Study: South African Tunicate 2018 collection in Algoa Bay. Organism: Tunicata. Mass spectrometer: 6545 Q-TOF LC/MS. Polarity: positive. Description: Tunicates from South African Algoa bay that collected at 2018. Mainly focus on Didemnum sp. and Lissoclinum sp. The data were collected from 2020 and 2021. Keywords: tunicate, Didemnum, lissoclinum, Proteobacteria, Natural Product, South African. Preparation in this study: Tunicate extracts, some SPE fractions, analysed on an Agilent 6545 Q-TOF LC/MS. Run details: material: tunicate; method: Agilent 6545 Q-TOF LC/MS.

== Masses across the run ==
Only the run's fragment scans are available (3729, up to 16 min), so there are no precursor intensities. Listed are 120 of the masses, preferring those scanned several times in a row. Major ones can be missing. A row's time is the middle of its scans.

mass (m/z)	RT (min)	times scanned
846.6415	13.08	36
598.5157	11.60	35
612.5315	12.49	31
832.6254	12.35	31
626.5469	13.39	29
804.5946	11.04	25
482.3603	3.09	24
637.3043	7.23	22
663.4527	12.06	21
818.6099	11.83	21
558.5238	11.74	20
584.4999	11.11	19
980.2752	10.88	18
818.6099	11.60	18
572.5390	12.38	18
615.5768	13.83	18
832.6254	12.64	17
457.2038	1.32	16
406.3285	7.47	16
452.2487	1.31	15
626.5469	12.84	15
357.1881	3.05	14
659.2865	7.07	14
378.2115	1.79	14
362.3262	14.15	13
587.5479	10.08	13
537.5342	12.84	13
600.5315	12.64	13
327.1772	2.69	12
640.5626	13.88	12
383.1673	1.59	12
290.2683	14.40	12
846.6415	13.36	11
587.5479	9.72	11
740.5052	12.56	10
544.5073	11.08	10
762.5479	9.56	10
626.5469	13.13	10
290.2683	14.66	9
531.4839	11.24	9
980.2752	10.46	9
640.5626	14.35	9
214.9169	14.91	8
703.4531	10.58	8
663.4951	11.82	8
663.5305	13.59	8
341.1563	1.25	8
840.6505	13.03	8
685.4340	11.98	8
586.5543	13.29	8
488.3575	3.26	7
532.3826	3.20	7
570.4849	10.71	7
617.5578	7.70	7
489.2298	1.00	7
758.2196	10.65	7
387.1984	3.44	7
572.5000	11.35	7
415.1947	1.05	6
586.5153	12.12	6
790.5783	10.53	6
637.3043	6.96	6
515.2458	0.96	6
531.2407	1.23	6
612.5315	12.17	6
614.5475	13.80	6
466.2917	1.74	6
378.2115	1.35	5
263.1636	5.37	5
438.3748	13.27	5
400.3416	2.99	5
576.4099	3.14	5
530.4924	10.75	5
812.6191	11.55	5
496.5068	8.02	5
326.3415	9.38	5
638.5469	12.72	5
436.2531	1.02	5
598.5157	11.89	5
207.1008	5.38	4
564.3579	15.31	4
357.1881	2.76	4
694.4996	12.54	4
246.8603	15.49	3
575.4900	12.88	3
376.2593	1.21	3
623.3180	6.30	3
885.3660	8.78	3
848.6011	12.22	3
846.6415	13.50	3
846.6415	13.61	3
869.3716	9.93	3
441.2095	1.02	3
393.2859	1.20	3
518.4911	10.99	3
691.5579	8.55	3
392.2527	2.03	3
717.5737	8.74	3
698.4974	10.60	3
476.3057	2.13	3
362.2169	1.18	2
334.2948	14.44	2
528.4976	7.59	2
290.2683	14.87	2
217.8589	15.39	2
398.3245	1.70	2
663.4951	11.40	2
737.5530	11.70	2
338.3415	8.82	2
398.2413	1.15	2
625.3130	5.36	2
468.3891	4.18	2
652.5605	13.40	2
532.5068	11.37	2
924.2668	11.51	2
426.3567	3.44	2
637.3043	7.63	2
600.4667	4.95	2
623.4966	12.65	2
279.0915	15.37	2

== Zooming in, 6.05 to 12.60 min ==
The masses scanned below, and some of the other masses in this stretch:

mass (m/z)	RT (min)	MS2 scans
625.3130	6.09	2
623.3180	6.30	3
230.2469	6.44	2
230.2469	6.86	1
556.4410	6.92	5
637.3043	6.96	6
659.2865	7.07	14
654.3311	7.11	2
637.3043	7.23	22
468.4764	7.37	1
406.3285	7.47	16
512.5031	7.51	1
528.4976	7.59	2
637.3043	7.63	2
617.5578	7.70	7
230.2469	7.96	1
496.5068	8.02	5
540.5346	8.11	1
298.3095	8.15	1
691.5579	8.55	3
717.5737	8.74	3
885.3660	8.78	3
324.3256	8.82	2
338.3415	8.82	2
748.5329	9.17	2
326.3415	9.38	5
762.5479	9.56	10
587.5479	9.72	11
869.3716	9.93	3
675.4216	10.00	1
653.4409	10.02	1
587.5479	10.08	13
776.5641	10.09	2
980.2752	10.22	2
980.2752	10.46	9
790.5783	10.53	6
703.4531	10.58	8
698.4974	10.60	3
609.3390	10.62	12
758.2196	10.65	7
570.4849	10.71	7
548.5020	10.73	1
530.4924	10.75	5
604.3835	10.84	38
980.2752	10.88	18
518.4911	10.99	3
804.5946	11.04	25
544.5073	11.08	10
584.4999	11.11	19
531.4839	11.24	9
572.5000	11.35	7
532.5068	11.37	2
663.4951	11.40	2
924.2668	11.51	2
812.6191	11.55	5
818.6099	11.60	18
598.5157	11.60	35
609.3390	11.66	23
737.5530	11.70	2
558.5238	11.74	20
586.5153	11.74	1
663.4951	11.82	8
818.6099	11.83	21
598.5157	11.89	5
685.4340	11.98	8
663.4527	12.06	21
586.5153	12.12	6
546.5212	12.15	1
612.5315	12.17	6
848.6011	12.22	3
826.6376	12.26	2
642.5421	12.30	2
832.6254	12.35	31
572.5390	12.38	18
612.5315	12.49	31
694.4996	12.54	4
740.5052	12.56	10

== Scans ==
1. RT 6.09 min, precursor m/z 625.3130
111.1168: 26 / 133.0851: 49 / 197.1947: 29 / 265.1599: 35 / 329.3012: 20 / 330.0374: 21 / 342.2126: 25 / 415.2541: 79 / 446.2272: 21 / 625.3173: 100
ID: Tentative composition C34H50KO8+. This ion alone may not settle the call.

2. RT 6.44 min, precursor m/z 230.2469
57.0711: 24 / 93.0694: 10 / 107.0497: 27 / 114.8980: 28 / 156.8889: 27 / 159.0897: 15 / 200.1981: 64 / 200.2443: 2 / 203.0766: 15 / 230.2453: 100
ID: No confident match or formula.

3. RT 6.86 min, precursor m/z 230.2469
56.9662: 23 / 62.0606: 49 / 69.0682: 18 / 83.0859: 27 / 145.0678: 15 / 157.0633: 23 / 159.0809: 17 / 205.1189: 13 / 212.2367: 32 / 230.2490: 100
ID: Tentative composition C14H32NO+. This scan alone may not settle the call.

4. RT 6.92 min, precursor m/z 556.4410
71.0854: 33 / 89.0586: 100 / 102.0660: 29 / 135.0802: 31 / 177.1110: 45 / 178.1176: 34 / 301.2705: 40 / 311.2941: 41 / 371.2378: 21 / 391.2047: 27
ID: The ion is C28H62NO9+. This scan alone may not settle the call.

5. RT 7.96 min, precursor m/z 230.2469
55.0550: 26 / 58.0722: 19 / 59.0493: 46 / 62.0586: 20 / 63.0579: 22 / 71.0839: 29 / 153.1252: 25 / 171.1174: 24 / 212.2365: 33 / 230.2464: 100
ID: Tentative composition C14H32NO+.

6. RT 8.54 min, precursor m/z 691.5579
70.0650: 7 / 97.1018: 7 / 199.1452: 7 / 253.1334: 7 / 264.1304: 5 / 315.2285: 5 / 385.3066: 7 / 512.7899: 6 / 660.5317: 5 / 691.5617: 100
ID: Low-mass fragments fit 97.1018 C7H13+, 70.0650 C4H8N+. Possible markers: 70.0650 (proline immonium).

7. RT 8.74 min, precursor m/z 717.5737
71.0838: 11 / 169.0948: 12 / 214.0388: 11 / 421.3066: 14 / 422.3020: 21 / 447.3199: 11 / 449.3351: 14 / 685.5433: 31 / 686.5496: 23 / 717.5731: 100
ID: No confident match or formula.

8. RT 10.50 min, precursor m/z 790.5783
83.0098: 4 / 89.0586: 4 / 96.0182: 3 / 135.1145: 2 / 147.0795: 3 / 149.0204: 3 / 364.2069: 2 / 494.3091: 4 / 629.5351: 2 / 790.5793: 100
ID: Tentative composition C46H81NO7P+. This scan alone may not settle the call.

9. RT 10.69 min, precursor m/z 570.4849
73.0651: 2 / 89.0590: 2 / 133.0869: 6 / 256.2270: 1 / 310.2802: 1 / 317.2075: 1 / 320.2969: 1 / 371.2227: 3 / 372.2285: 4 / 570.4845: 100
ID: A weak lead: Cer 35:3;O2, C35H65NO3, [M+Na]+. This ion alone may not settle the call. Estimated probability 0.69.
Fragment ions:
570.4845 precursor
317.2075 C18H30NaO3+
256.2270 C15H30NO2+
73.0651 C4H9O+

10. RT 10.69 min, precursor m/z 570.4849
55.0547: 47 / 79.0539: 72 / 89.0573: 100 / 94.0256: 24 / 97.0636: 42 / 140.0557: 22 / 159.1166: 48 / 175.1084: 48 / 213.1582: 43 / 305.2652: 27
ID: Low-mass fragments fit 159.1166 C12H15+, 79.0539 C6H7+, 55.0547 C4H7+.

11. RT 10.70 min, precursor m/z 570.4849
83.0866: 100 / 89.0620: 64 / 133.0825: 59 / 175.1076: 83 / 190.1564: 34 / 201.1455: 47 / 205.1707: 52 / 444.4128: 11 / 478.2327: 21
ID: Tentative composition C35H65NNaO3+. This ion alone may not settle the call. Some main peaks are unassigned, so the spectrum may be mixed.

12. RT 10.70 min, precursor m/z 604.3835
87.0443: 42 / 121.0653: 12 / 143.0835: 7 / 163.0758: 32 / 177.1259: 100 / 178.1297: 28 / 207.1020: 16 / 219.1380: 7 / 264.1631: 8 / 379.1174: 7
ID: The ion is C34H54NO8+. This scan alone may not settle the call.

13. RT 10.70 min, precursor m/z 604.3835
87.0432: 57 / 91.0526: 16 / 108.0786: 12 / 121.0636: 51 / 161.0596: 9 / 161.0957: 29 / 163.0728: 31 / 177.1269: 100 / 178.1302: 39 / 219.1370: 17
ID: [M+NH4]+ of C34H50O8; best candidate, uncertain: Cc1cc(CCC(=O)OCCOCCOCCOC(=O)CCc2cc(C)c(O)c(C(C)(C)C)c2)cc(C(C)(C)C)c1O. This scan alone may not settle the call. Estimated probability 0.63.
Fragment ions:
219.1370 C14H19O2+
177.1269 C12H17O+
161.0957 C11H13O+
161.0596 C10H9O2+
87.0432 C4H7O2+
Candidates for C34H50O8 [M+NH4]+, with the chance of each:
Cc1cc(CCC(=O)OCCOCCOCCOC(=O)CCc2cc(C)c(O)c(C(C)(C)C)c2)cc(C(C)(C)C)c1O 0.63
Cc1cc(O)c(C(C)(C)C)cc1CCC(=O)OCCOCCOCCOC(=O)CCc1cc(C(C)(C)C)c(O)cc1C 0.03
CCCCc1cc(CCC(=O)OCCOCCOCCOC(=O)CCc2cc(C)c(O)c(CCCC)c2)cc(C)c1O 0.03
none of these 0.31

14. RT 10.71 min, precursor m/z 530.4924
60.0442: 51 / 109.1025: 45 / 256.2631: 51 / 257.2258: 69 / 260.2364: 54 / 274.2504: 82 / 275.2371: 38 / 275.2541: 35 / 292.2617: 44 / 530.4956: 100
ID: Tentative composition C35H64NO2+. This scan alone may not settle the call. Estimated probability 0.85.
Fragment ions:
530.4956 precursor
292.2617 C19H34NO+
275.2371 C19H31O+
260.2364 C18H30N+
257.2258 C19H29+
256.2631 C16H34NO+
60.0442 C2H6NO+

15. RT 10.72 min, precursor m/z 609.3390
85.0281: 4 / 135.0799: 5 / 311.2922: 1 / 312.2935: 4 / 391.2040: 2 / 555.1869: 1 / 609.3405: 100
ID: Tentative composition C34H50NaO8+. This ion alone may not settle the call. Estimated probability 0.68.
Fragment ions:
609.3405 precursor
135.0799 C9H11O+
85.0281 C4H5O2+

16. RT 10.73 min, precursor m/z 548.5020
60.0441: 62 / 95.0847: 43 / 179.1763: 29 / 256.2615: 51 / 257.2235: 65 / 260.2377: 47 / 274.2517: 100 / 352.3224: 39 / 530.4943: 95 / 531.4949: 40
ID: Appears at about the same time as scan 9, and together they fit one molecule, C35H65NO3, as [M+Na]+ there and [M+H]+ here. Probably Cer 35:3;O2, C35H65NO3, as [M+H]+.

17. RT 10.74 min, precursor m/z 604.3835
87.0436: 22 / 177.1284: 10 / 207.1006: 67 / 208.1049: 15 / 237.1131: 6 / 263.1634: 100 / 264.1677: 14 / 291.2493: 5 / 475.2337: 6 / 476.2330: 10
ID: Likely Cc1cc(CCC(=O)OCCOCCOCCOC(=O)CCc2cc(C)c(O)c(C(C)(C)C)c2)cc(C(C)(C)C)c1O (C34H50O8, [M+NH4]+). Estimated probability 0.73.
Fragment ions:
475.2337 C26H35O8+ loss of C8H19N
263.1634 C16H23O3+
237.1131 C13H17O4+
207.1006 C12H15O3+
87.0436 C4H7O2+
Candidates for C34H50O8 [M+NH4]+, with the chance of each:
Cc1cc(CCC(=O)OCCOCCOCCOC(=O)CCc2cc(C)c(O)c(C(C)(C)C)c2)cc(C(C)(C)C)c1O 0.73
Cc1cc(O)c(C(C)(C)C)cc1CCC(=O)OCCOCCOCCOC(=O)CCc1cc(C(C)(C)C)c(O)cc1C 0.05
none of these 0.22

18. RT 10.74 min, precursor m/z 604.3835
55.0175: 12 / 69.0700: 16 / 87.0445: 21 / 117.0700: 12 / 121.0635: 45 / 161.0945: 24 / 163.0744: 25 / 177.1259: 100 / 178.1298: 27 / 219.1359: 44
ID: The ion is C34H54NO8+. This scan alone may not settle the call.

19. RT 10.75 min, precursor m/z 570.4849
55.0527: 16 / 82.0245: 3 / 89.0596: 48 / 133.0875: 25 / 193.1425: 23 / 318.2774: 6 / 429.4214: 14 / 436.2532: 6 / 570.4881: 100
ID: Elutes with scan 16, and together they fit one molecule, C35H65NO3, as [M+H]+ there and [M+Na]+ here. A weak lead: Cer 35:3;O2, C35H65NO3, [M+Na]+. This ion alone may not settle the call. Estimated probability 0.69.

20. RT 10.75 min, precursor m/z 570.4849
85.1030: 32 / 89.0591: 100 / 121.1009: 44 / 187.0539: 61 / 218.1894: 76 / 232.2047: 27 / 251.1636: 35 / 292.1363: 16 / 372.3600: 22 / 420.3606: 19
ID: Comes out with scan 16, and together they fit one molecule, C35H65NO3, as [M+H]+ there and [M+Na]+ here. A weak lead: Cer 35:3;O2, C35H65NO3, [M+Na]+. This ion alone may not settle the call. Estimated probability 0.69.
Fragment ions:
420.3606 C27H48O3+•
372.3600 C24H47NNa+ loss of C11H18O3
251.1636 C15H23O3+
218.1894 C15H24N+
121.1009 C9H13+

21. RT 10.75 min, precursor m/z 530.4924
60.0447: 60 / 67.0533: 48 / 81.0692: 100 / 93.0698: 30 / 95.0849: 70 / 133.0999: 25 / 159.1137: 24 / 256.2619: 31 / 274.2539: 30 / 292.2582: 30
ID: Tentative composition C35H64NO2+. This scan alone may not settle the call. Estimated probability 0.87.
Fragment ions:
274.2539 C19H32N+
256.2619 C16H34NO+
95.0849 C7H11+
93.0698 C7H9+
81.0692 C6H9+
67.0533 C5H7+
60.0447 C2H6NO+

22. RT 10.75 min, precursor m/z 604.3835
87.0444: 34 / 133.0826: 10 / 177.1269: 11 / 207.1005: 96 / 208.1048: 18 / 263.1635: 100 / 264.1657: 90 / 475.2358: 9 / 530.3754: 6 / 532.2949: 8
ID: [M+NH4]+ of C34H50O8; best candidate, uncertain: Cc1cc(CCC(=O)OCCOCCOCCOC(=O)CCc2cc(C)c(O)c(C(C)(C)C)c2)cc(C(C)(C)C)c1O. Estimated probability 0.56. Class: Benzene and substituted derivatives. This scan alone may not settle the call.
Fragment ions:
263.1635 C16H23O3+
207.1005 C12H15O3+
177.1269 C12H17O+
87.0444 C4H7O2+
Candidates for C34H50O8 [M+NH4]+, with the chance of each:
Cc1cc(CCC(=O)OCCOCCOCCOC(=O)CCc2cc(C)c(O)c(C(C)(C)C)c2)cc(C(C)(C)C)c1O 0.56
Cc1c(CCC(=O)OCCOCCOCCOC(=O)CCc2ccc(O)c(C(C)(C)C)c2C)ccc(O)c1C(C)(C)C 0.03
none of these 0.41

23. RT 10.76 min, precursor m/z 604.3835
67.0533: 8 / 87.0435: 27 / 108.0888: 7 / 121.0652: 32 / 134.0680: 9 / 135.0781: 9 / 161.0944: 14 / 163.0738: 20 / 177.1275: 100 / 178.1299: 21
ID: [M+NH4]+ of C34H50O8; best candidate, uncertain: Cc1cc(CCC(=O)OCCOCCOCCOC(=O)CCc2cc(C)c(O)c(C(C)(C)C)c2)cc(C(C)(C)C)c1O. Estimated probability 0.65. Class: Benzene and substituted derivatives. This scan alone may not settle the call.
Fragment ions:
177.1275 C12H17O+
121.0652 C8H9O+
87.0435 C4H7O2+
67.0533 C5H7+
Candidates for C34H50O8 [M+NH4]+, with the chance of each:
Cc1cc(CCC(=O)OCCOCCOCCOC(=O)CCc2cc(C)c(O)c(C(C)(C)C)c2)cc(C(C)(C)C)c1O 0.65
Cc1cc(O)c(C(C)(C)C)cc1CCC(=O)OCCOCCOCCOC(=O)CCc1cc(C(C)(C)C)c(O)cc1C 0.03
CCCCc1cc(CCC(=O)OCCOCCOCCOC(=O)CCc2cc(C)c(O)c(CCCC)c2)cc(C)c1O 0.03
none of these 0.29

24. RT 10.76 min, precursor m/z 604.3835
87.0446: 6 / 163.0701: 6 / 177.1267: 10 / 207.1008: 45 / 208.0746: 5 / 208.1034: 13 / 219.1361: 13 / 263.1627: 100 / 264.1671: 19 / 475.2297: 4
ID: Likely Cc1cc(CCC(=O)OCCOCCOCCOC(=O)CCc2cc(C)c(O)c(C(C)(C)C)c2)cc(C(C)(C)C)c1O (C34H50O8, [M+NH4]+). Estimated probability 0.73.
Fragment ions:
475.2297 C26H35O8+ loss of C8H19N
263.1627 C16H23O3+
208.0746 C14H10NO+
207.1008 C12H15O3+
177.1267 C12H17O+
87.0446 C4H7O2+
Candidates for C34H50O8 [M+NH4]+, with the chance of each:
Cc1cc(CCC(=O)OCCOCCOCCOC(=O)CCc2cc(C)c(O)c(C(C)(C)C)c2)cc(C(C)(C)C)c1O 0.73
Cc1cc(O)c(C(C)(C)C)cc1CCC(=O)OCCOCCOCCOC(=O)CCc1cc(C(C)(C)C)c(O)cc1C 0.05
none of these 0.22

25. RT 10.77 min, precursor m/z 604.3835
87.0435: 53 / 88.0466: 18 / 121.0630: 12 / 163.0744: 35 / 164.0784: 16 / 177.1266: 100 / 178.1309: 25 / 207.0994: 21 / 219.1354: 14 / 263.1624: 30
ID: [M+NH4]+ of C34H50O8; best candidate, uncertain: Cc1cc(CCC(=O)OCCOCCOCCOC(=O)CCc2cc(C)c(O)c(C(C)(C)C)c2)cc(C(C)(C)C)c1O. Estimated probability 0.69. Class: Benzene and substituted derivatives. This scan alone may not settle the call.
Fragment ions:
177.1266 C12H17O+
163.0744 C10H11O2+
87.0435 C4H7O2+
Candidates for C34H50O8 [M+NH4]+, with the chance of each:
Cc1cc(CCC(=O)OCCOCCOCCOC(=O)CCc2cc(C)c(O)c(C(C)(C)C)c2)cc(C(C)(C)C)c1O 0.69
Cc1cc(O)c(C(C)(C)C)cc1CCC(=O)OCCOCCOCCOC(=O)CCc1cc(C(C)(C)C)c(O)cc1C 0.04
none of these 0.27

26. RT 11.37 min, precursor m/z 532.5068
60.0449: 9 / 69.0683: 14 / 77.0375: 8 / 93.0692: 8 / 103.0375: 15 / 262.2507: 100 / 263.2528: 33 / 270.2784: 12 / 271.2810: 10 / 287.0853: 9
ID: Tentative composition C35H66NO2+.

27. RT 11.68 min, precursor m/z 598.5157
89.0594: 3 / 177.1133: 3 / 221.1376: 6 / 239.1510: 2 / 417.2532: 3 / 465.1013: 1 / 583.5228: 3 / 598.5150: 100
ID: Tentative composition C37H69NNaO3+. This ion alone may not settle the call. Estimated probability 0.70.
Fragment ions:
598.5150 precursor
239.1510 C13H21NO3+•

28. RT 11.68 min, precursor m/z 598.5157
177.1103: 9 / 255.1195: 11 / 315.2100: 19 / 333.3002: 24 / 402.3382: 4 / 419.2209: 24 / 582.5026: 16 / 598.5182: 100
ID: Tentative composition C37H69NNaO3+. This ion alone may not settle the call.

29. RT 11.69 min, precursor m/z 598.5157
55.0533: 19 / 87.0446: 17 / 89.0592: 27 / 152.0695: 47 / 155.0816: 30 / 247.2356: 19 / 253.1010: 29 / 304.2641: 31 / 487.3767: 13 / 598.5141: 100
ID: Tentative composition C37H69NNaO3+. This ion alone may not settle the call.

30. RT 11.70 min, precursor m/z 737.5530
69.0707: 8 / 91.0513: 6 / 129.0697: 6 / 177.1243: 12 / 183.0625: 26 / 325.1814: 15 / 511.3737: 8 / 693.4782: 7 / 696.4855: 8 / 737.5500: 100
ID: Low-mass fragments fit 129.0697 C10H9+, 69.0707 C5H9+.

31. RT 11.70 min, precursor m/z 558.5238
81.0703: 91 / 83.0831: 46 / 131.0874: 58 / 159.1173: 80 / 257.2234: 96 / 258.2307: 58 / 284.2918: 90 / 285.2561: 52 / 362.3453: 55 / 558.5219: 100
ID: Tentative composition C37H68NO2+. This scan alone may not settle the call.

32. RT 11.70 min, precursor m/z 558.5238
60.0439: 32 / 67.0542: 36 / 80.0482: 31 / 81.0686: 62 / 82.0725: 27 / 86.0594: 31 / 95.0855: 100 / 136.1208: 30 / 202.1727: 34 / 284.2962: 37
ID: Tentative composition C37H68NO2+.

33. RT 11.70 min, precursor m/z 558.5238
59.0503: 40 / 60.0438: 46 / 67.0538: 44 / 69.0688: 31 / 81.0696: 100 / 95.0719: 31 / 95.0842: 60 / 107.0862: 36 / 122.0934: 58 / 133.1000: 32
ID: Tentative composition C37H68NO2+. This scan alone may not settle the call.

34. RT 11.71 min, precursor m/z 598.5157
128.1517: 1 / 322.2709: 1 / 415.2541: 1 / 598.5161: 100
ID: Tentative composition C37H69NNaO3+. This ion alone may not settle the call.

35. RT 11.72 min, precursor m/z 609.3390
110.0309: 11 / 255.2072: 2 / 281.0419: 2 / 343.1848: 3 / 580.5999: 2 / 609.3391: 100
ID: Tentative composition C34H50NaO8+. This scan alone may not settle the call.

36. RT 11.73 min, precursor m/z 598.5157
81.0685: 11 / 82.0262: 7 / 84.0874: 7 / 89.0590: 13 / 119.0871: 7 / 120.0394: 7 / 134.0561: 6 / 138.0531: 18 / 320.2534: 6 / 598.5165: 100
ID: Low-mass fragments fit 89.0590 C4H9O2+. Possible markers: 89.0590 (polyethylene glycol unit).

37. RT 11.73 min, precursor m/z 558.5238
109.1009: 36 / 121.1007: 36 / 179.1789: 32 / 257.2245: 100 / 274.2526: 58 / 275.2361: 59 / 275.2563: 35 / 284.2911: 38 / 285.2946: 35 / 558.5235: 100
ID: Tentative composition C37H68NO2+. This scan alone may not settle the call.

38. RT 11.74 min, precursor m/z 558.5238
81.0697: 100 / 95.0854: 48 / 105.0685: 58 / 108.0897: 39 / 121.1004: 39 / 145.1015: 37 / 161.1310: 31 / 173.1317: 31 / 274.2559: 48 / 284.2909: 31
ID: Tentative composition C37H68NO2+. This scan alone may not settle the call.

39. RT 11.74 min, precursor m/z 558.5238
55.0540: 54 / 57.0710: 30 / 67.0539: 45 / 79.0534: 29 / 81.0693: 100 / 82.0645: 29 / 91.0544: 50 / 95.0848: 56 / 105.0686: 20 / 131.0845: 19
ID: Tentative composition C37H68NO2+. This scan alone may not settle the call. Estimated probability 0.82.
Fragment ions:
131.0845 C10H11+
95.0848 C7H11+
91.0544 C7H7+
82.0645 C5H8N+
81.0693 C6H9+
79.0534 C6H7+
67.0539 C5H7+
55.0540 C4H7+

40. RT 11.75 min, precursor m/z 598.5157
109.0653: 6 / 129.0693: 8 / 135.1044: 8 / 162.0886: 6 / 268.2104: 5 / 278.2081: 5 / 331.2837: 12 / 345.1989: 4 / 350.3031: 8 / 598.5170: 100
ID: Low-mass fragments fit 129.0693 C10H9+, 109.0653 C7H9O+.

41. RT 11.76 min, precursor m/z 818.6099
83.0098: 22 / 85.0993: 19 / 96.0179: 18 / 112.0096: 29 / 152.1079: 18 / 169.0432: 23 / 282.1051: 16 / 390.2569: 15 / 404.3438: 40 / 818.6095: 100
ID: Tentative composition C48H85NO7P+. This scan alone may not settle the call.

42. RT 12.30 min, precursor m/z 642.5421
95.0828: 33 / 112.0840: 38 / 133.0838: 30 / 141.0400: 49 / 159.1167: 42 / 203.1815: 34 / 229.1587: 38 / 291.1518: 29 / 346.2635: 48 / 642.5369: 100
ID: Low-mass fragments fit 159.1167 C12H15+.

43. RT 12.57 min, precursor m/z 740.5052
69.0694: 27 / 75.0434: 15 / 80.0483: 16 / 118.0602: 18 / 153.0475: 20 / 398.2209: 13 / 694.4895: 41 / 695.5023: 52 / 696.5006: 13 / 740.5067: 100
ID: Low-mass fragments fit 75.0434 C3H7O2+, 69.0694 C5H9+.

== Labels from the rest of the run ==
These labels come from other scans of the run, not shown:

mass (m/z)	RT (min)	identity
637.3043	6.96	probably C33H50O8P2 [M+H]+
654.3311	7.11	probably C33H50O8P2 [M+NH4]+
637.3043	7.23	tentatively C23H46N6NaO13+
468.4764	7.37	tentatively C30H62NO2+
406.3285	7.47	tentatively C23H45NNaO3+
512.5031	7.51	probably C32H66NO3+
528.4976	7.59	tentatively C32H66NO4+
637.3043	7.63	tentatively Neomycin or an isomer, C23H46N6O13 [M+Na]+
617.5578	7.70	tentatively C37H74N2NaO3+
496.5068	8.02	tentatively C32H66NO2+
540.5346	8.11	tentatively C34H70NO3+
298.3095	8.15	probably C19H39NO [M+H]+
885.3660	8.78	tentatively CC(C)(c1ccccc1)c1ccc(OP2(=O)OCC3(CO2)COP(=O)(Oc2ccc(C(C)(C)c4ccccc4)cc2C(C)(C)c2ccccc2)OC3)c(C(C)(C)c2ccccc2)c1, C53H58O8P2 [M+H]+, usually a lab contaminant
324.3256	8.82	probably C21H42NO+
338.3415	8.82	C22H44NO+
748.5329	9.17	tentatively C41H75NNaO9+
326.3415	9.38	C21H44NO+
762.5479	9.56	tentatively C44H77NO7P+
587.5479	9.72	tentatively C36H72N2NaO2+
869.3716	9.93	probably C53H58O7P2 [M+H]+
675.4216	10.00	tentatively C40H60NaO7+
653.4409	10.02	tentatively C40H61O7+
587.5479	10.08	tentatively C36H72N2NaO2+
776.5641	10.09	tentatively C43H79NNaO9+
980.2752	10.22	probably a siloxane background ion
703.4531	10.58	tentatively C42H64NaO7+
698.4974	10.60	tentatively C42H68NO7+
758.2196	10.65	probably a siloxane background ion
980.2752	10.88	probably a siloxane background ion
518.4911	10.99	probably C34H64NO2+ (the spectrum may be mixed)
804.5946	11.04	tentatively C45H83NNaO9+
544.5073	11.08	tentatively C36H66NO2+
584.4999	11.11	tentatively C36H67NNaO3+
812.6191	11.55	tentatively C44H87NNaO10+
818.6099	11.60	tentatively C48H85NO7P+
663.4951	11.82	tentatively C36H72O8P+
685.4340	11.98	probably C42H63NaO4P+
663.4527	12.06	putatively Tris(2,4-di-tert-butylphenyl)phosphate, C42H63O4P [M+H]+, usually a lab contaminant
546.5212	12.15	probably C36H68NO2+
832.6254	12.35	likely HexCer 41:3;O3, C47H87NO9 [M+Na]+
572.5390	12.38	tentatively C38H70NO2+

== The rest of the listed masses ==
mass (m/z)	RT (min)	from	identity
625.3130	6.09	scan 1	tentatively C34H50KO8+
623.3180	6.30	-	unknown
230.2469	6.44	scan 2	unknown
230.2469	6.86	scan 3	tentatively C14H32NO+
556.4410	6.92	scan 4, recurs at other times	probably C28H62NO9+ (perhaps background, or a peak's tail)
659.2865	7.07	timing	probably [M+Na]+ of the molecule that gives 654.3311 (C33H50O8P2)
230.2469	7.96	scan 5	tentatively C14H32NO+
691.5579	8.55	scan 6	unknown
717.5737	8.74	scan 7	unknown
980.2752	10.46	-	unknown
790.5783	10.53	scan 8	tentatively C46H81NO7P+
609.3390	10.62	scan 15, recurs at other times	tentatively C34H50NaO8+ (perhaps background, or a peak's tail)
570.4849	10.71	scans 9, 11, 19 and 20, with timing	probably [M+Na]+ of the molecule that gives 548.5020 (likely Cer 35:3;O2)
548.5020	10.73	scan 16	likely Cer 35:3;O2, C35H65NO3 [M+H]+
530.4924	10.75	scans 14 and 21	tentatively C35H64NO2+
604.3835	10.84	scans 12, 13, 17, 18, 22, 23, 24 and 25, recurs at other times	likely Cc1cc(CCC(=O)OCCOCCOCCOC(=O)CCc2cc(C)c(O)c(C(C)(C)C)c2)cc(C(C)(C)C)c1O, C34H50O8 [M+NH4]+, usually a lab contaminant (perhaps background, or a peak's tail)
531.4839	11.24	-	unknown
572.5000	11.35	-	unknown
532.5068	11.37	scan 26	tentatively C35H66NO2+
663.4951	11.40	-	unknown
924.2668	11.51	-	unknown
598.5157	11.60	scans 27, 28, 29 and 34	tentatively C37H69NNaO3+
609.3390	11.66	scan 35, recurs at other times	tentatively C34H50NaO8+ (perhaps background, or a peak's tail)
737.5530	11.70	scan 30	unknown
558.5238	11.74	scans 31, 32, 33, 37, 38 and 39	tentatively C37H68NO2+
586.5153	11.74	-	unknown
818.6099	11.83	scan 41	tentatively C48H85NO7P+
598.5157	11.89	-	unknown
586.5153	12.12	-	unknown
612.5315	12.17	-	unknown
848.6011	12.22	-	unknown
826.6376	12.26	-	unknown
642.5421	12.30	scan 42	unknown
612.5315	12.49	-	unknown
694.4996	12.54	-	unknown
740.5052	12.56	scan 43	unknown

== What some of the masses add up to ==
- At 7.11 min, 2 masses probably come from one molecule, C33H50O8P2: 654.3311 [M+NH4]+ and 659.2865 [M+Na]+.
- At 10.73 min, 2 masses probably come from one molecule, likely Cer 35:3;O2 (C35H65NO3): 548.5020 [M+H]+ and 570.4849 [M+Na]+.